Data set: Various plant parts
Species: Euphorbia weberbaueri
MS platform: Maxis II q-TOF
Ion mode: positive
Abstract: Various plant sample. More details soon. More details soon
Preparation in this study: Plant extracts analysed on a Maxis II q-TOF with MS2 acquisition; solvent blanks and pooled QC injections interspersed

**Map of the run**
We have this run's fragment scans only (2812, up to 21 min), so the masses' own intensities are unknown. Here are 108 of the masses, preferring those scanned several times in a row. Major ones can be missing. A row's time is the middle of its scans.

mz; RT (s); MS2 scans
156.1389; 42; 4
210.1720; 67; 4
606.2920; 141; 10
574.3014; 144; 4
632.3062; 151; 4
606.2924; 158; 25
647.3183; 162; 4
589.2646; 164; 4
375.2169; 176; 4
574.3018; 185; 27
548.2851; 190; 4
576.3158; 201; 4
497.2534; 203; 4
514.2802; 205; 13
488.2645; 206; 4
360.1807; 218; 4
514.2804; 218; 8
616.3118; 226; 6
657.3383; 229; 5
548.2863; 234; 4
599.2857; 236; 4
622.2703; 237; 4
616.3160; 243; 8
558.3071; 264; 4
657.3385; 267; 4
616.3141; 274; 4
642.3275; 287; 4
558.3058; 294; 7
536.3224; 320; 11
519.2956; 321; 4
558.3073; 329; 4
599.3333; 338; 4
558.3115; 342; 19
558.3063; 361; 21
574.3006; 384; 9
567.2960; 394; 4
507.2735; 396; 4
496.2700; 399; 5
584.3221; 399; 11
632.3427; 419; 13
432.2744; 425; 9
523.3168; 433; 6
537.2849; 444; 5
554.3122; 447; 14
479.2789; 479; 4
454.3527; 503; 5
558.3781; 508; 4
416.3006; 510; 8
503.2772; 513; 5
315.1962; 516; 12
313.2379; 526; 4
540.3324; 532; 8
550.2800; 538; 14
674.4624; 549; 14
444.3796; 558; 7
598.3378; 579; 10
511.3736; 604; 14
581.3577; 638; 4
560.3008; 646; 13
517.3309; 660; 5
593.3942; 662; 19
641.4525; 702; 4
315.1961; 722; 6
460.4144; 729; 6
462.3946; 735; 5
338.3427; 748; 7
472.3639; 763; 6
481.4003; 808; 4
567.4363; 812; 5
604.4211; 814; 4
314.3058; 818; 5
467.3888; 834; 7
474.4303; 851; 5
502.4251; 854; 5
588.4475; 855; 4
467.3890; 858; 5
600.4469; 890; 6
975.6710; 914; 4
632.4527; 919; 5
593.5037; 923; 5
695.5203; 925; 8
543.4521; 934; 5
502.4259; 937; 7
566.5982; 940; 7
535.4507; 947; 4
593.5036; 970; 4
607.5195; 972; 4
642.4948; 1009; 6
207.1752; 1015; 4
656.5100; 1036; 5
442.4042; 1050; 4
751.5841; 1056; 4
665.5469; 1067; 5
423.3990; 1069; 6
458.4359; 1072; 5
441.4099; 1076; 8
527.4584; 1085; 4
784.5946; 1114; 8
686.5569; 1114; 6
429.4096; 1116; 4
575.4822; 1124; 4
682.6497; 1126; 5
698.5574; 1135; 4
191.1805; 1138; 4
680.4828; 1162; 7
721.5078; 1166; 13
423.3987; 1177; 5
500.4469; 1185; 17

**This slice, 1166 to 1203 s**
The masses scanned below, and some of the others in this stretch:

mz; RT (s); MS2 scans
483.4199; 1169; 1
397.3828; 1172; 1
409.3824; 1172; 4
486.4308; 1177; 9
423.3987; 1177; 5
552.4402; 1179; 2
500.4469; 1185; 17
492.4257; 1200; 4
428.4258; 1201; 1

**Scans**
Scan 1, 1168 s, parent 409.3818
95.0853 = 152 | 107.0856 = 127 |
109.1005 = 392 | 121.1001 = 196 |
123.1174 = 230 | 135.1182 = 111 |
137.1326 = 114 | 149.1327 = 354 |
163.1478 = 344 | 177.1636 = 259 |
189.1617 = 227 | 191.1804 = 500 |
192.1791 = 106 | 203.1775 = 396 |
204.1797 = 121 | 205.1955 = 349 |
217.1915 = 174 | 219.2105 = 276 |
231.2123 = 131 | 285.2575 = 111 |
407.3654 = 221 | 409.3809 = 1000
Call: Composition C30H49+; not identified further. Confidence 1.00.
Fragment ions:
- 409.3809 precursor
- 285.2575 C21H33+
- 231.2123 C17H27+
- 219.2105 C16H27+
- 205.1955 C15H25+
- 203.1775 C15H23+
- 191.1804 C14H23+
- 189.1617 C14H21+
- 177.1636 C13H21+
- 163.1478 C12H19+
- 149.1327 C11H17+
- 137.1326 C10H17+
- 135.1182 C10H15+
- 123.1174 C9H15+
- 121.1001 C9H13+
- 109.1005 C8H13+
- 107.0856 C8H11+
- 95.0853 C7H11+

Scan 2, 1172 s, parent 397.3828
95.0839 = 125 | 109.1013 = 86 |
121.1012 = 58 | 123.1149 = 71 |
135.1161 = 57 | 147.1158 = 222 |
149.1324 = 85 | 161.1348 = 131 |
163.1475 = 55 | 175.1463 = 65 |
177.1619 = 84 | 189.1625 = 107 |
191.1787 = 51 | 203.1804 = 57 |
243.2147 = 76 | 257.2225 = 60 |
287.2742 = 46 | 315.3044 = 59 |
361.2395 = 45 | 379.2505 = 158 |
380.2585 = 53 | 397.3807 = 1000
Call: Ion formula probably C29H49+. Confidence 0.90. Likely class: Steroids and steroid derivatives.
Fragment ions:
- 397.3807 precursor
- 315.3044 C23H39+
- 287.2742 C21H35+
- 203.1804 C15H23+
- 191.1787 C14H23+
- 189.1625 C14H21+
- 177.1619 C13H21+
- 175.1463 C13H19+
- 163.1475 C12H19+
- 149.1324 C11H17+
- 147.1158 C11H15+
- 135.1161 C10H15+
- 123.1149 C9H15+
- 121.1012 C9H13+
- 109.1013 C8H13+
- 95.0839 C7H11+

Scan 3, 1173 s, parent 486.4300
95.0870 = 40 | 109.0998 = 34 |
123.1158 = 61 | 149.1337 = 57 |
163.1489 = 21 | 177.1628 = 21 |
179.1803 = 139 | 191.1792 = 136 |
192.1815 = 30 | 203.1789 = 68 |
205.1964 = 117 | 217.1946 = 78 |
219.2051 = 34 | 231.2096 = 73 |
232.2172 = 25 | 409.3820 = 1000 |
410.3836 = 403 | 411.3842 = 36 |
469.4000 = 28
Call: C32H56NO2+; most likely C32H52O2 as [M+NH4]+. No structure assigned. Confidence 0.92. Likely class: Prenol lipids.
Fragment ions:
- 409.3820 C30H49+
- 231.2096 C17H27+
- 217.1946 C16H25+
- 205.1964 C15H25+
- 203.1789 C15H23+
- 191.1792 C14H23+
- 179.1803 C13H23+
- 149.1337 C11H17+
- 123.1158 C9H15+
Possible structures for C32H52O2 [M+NH4]+ (probability):
- lupeol acetate, C=C(C)C1CCC2(C)CCC3(C)C(CCC4C5(C)CCC(OC(C)=O)C(C)(C)C5CCC43C)C12: 0.19
- taraxasterol acetate, C=C1CCC2(C)CCC3(C)C(CCC4C5(C)CCC(OC(C)=O)C(C)(C)C5CCC43C)C2C1C: 0.12
- Germanicol acetate, CC(=O)OC1CCC2(C)C(CCC3(C)C2CCC2C4=CC(C)(C)CCC4(C)CCC23C)C1(C)C: 0.09
- not listed: 0.60

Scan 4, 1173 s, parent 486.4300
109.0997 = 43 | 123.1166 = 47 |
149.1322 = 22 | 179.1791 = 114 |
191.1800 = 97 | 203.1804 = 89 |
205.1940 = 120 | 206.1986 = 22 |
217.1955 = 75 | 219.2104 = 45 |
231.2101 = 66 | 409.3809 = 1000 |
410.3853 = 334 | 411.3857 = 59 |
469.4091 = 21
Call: C32H56NO2+; most likely C32H52O2 as [M+NH4]+. No structure assigned. Confidence 0.92. Likely class: Prenol lipids.
Fragment ions:
- 409.3809 C30H49+
- 231.2101 C17H27+
- 219.2104 C16H27+
- 217.1955 C16H25+
- 205.1940 C15H25+
- 203.1804 C15H23+
- 191.1800 C14H23+
- 179.1791 C13H23+
- 123.1166 C9H15+
- 109.0997 C8H13+
Possible structures for C32H52O2 [M+NH4]+ (probability):
- lupeol acetate, C=C(C)C1CCC2(C)CCC3(C)C(CCC4C5(C)CCC(OC(C)=O)C(C)(C)C5CCC43C)C12: 0.19
- taraxasterol acetate, C=C1CCC2(C)CCC3(C)C(CCC4C5(C)CCC(OC(C)=O)C(C)(C)C5CCC43C)C2C1C: 0.12
- Germanicol acetate, CC(=O)OC1CCC2(C)C(CCC3(C)C2CCC2C4=CC(C)(C)CCC4(C)CCC23C)C1(C)C: 0.09
- not listed: 0.60

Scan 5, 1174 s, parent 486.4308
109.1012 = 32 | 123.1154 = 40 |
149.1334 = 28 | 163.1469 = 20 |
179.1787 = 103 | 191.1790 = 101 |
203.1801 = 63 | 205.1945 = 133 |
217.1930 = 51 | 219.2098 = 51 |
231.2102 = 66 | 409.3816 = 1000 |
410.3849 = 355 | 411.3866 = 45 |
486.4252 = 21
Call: C32H56NO2+; most likely C32H52O2 as [M+NH4]+. No structure assigned. Confidence 0.92. Likely class: Prenol lipids.
Fragment ions:
- 486.4252 precursor
- 409.3816 C30H49+
- 231.2102 C17H27+
- 219.2098 C16H27+
- 217.1930 C16H25+
- 205.1945 C15H25+
- 203.1801 C15H23+
- 191.1790 C14H23+
- 179.1787 C13H23+
Possible structures for C32H52O2 [M+NH4]+ (probability):
- lupeol acetate, C=C(C)C1CCC2(C)CCC3(C)C(CCC4C5(C)CCC(OC(C)=O)C(C)(C)C5CCC43C)C12: 0.19
- taraxasterol acetate, C=C1CCC2(C)CCC3(C)C(CCC4C5(C)CCC(OC(C)=O)C(C)(C)C5CCC43C)C2C1C: 0.12
- Germanicol acetate, CC(=O)OC1CCC2(C)C(CCC3(C)C2CCC2C4=CC(C)(C)CCC4(C)CCC23C)C1(C)C: 0.09
- not listed: 0.60

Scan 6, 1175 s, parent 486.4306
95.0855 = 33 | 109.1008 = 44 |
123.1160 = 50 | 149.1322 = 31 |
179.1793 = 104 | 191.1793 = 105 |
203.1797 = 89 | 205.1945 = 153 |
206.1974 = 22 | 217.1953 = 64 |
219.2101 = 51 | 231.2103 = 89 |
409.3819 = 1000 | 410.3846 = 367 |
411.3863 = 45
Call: C32H56NO2+; most likely C32H52O2 as [M+NH4]+. No structure assigned. Confidence 0.92. Likely class: Prenol lipids.
Fragment ions:
- 409.3819 C30H49+
- 231.2103 C17H27+
- 219.2101 C16H27+
- 217.1953 C16H25+
- 205.1945 C15H25+
- 203.1797 C15H23+
- 191.1793 C14H23+
- 179.1793 C13H23+
- 123.1160 C9H15+
- 109.1008 C8H13+
Possible structures for C32H52O2 [M+NH4]+ (probability):
- lupeol acetate, C=C(C)C1CCC2(C)CCC3(C)C(CCC4C5(C)CCC(OC(C)=O)C(C)(C)C5CCC43C)C12: 0.19
- taraxasterol acetate, C=C1CCC2(C)CCC3(C)C(CCC4C5(C)CCC(OC(C)=O)C(C)(C)C5CCC43C)C2C1C: 0.12
- Germanicol acetate, CC(=O)OC1CCC2(C)C(CCC3(C)C2CCC2C4=CC(C)(C)CCC4(C)CCC23C)C1(C)C: 0.09
- not listed: 0.60

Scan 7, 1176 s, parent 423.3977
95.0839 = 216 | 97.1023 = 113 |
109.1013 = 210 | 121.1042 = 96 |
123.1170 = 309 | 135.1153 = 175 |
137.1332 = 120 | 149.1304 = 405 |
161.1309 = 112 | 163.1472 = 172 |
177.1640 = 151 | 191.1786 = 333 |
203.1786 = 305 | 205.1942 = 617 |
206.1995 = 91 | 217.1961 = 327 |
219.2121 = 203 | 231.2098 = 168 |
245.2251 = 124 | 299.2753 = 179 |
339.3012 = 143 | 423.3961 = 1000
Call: Ion formula probably C31H51+. Confidence 0.80.
Fragment ions:
- 423.3961 precursor
- 339.3012 C25H39+
- 299.2753 C22H35+
- 245.2251 C18H29+
- 231.2098 C17H27+
- 219.2121 C16H27+
- 217.1961 C16H25+
- 205.1942 C15H25+
- 203.1786 C15H23+
- 191.1786 C14H23+
- 177.1640 C13H21+
- 163.1472 C12H19+
- 161.1309 C12H17+
- 149.1304 C11H17+
- 137.1332 C10H17+
- 135.1153 C10H15+
- 123.1170 C9H15+
- 109.1013 C8H13+
- 97.1023 C7H13+
- 95.0839 C7H11+

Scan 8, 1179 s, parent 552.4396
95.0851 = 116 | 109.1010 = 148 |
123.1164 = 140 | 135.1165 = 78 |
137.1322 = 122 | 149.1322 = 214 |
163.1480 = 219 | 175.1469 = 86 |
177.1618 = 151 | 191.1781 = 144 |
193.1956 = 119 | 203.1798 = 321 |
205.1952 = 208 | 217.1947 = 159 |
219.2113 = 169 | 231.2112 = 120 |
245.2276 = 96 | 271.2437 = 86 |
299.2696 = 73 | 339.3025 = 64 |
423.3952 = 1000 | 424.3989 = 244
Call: Ion formula probably C36H58NO3+. Confidence 0.77.
Fragment ions:
- 423.3952 C31H51+
- 339.3025 C25H39+
- 299.2696 C22H35+
- 271.2437 C20H31+
- 245.2276 C18H29+
- 231.2112 C17H27+
- 219.2113 C16H27+
- 217.1947 C16H25+
- 205.1952 C15H25+
- 203.1798 C15H23+
- 193.1956 C14H25+
- 191.1781 C14H23+
- 177.1618 C13H21+
- 175.1469 C13H19+
- 163.1480 C12H19+
- 149.1322 C11H17+
- 137.1322 C10H17+
- 135.1165 C10H15+
- 123.1164 C9H15+
- 109.1010 C8H13+
- 95.0851 C7H11+

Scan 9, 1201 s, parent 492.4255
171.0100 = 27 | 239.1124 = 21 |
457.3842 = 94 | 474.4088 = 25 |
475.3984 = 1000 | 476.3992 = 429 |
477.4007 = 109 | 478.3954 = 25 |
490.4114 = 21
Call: Neutral losses: NH3 to 475.3984. Formula candidates: C27H58NO6+, score 0.81. Top candidate: [M+NH4]+ of C27H54O6. Under C27H58NO6+: fragments: 475.3984 C27H55O6+, 457.3842 C27H53O5+.

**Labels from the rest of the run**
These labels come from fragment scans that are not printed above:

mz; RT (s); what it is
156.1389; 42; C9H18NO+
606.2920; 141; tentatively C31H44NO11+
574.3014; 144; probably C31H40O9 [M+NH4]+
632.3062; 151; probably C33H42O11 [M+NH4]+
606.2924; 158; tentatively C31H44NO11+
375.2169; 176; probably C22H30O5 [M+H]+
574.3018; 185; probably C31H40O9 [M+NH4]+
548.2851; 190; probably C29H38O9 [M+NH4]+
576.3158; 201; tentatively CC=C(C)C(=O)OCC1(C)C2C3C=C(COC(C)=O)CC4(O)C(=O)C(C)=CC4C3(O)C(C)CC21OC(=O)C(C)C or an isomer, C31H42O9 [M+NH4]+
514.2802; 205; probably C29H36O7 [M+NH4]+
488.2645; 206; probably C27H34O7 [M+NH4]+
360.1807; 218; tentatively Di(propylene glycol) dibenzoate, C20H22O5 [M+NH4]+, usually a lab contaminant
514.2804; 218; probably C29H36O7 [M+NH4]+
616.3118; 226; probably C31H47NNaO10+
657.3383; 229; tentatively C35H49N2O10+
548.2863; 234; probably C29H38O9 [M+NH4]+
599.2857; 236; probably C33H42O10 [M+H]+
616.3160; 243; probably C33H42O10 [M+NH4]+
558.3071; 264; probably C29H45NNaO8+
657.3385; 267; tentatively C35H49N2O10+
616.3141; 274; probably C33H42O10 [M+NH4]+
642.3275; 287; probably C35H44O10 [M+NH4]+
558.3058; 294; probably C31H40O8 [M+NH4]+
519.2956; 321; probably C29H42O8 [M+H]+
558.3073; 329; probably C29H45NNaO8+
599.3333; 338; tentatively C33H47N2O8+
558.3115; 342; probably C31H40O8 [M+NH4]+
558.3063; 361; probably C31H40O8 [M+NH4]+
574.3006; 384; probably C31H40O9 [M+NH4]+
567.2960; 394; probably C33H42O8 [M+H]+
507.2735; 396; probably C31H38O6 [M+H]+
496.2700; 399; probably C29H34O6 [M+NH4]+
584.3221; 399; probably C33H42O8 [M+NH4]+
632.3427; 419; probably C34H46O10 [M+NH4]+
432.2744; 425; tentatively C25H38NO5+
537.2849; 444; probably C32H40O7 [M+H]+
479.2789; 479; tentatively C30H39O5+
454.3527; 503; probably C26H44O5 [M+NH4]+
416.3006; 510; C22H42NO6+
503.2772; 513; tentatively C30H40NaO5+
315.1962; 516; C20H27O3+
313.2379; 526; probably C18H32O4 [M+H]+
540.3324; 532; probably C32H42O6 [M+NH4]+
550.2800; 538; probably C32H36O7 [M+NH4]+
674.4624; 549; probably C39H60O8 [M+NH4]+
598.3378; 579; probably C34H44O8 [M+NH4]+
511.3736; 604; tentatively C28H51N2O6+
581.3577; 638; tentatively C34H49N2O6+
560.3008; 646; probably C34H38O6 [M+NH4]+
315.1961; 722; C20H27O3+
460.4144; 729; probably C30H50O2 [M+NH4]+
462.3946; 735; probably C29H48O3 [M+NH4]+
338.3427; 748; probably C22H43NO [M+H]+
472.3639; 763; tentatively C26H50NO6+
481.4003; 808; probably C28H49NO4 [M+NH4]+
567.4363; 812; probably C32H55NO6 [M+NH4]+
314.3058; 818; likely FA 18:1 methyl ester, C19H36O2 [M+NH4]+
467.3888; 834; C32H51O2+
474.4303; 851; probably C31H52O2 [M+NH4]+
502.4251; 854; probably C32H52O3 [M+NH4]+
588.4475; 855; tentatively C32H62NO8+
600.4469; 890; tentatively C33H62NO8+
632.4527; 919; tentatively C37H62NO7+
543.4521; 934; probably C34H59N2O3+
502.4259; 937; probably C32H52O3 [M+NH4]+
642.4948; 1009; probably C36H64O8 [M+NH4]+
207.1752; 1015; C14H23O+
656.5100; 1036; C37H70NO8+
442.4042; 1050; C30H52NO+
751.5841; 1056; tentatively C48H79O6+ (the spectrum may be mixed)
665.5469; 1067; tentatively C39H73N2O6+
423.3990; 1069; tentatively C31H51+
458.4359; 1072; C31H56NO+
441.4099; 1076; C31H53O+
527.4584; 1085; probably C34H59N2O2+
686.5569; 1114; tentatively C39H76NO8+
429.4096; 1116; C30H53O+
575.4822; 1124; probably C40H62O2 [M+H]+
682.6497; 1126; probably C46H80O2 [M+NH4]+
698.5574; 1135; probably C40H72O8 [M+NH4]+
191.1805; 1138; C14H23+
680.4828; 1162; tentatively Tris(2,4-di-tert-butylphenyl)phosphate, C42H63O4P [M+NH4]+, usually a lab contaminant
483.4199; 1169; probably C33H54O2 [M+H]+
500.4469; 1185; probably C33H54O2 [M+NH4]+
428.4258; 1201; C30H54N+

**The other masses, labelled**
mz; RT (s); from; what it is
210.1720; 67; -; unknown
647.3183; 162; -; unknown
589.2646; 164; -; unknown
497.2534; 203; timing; probably [M+H]+ of the molecule that gives 514.2802 (C29H36O7)
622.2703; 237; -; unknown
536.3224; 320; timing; probably [M+NH4]+ of the molecule that gives 519.2956 (C29H42O8)
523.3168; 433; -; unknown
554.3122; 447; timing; probably [M+NH4]+ of the molecule that gives 537.2849 (C32H40O7)
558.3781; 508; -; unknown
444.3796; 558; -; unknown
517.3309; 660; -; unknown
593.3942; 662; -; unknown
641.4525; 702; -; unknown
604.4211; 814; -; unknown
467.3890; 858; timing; probably [M+H-H2O]+ of the molecule that gives 502.4251 (C32H52O3)
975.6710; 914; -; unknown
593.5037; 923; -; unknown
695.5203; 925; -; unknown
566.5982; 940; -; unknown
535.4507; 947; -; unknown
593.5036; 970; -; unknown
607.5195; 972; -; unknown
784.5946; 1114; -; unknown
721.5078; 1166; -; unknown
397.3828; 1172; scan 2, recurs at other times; tentatively C29H49+ (perhaps background, or a peak's tail)
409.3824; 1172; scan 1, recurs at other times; C30H49+ (perhaps background, or a peak's tail)
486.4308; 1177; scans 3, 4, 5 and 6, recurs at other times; probably C32H52O2 [M+NH4]+ (perhaps background, or a peak's tail)
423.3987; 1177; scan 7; tentatively C31H51+
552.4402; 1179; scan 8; tentatively C36H58NO3+
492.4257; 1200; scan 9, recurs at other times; unknown (perhaps background, or a peak's tail)

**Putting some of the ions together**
- At 205 s, 2 masses probably come from one molecule, C29H36O7: 514.2802 [M+NH4]+ and 497.2534 [M+H]+.
- At 321 s, 2 masses probably come from one molecule, C29H42O8: 519.2956 [M+H]+ and 536.3224 [M+NH4]+.
- At 444 s, 2 masses probably come from one molecule, C32H40O7: 537.2849 [M+H]+ and 554.3122 [M+NH4]+.
- At 854 s, 2 masses probably come from one molecule, C32H52O3: 502.4251 [M+NH4]+ and 467.3890 [M+H-H2O]+.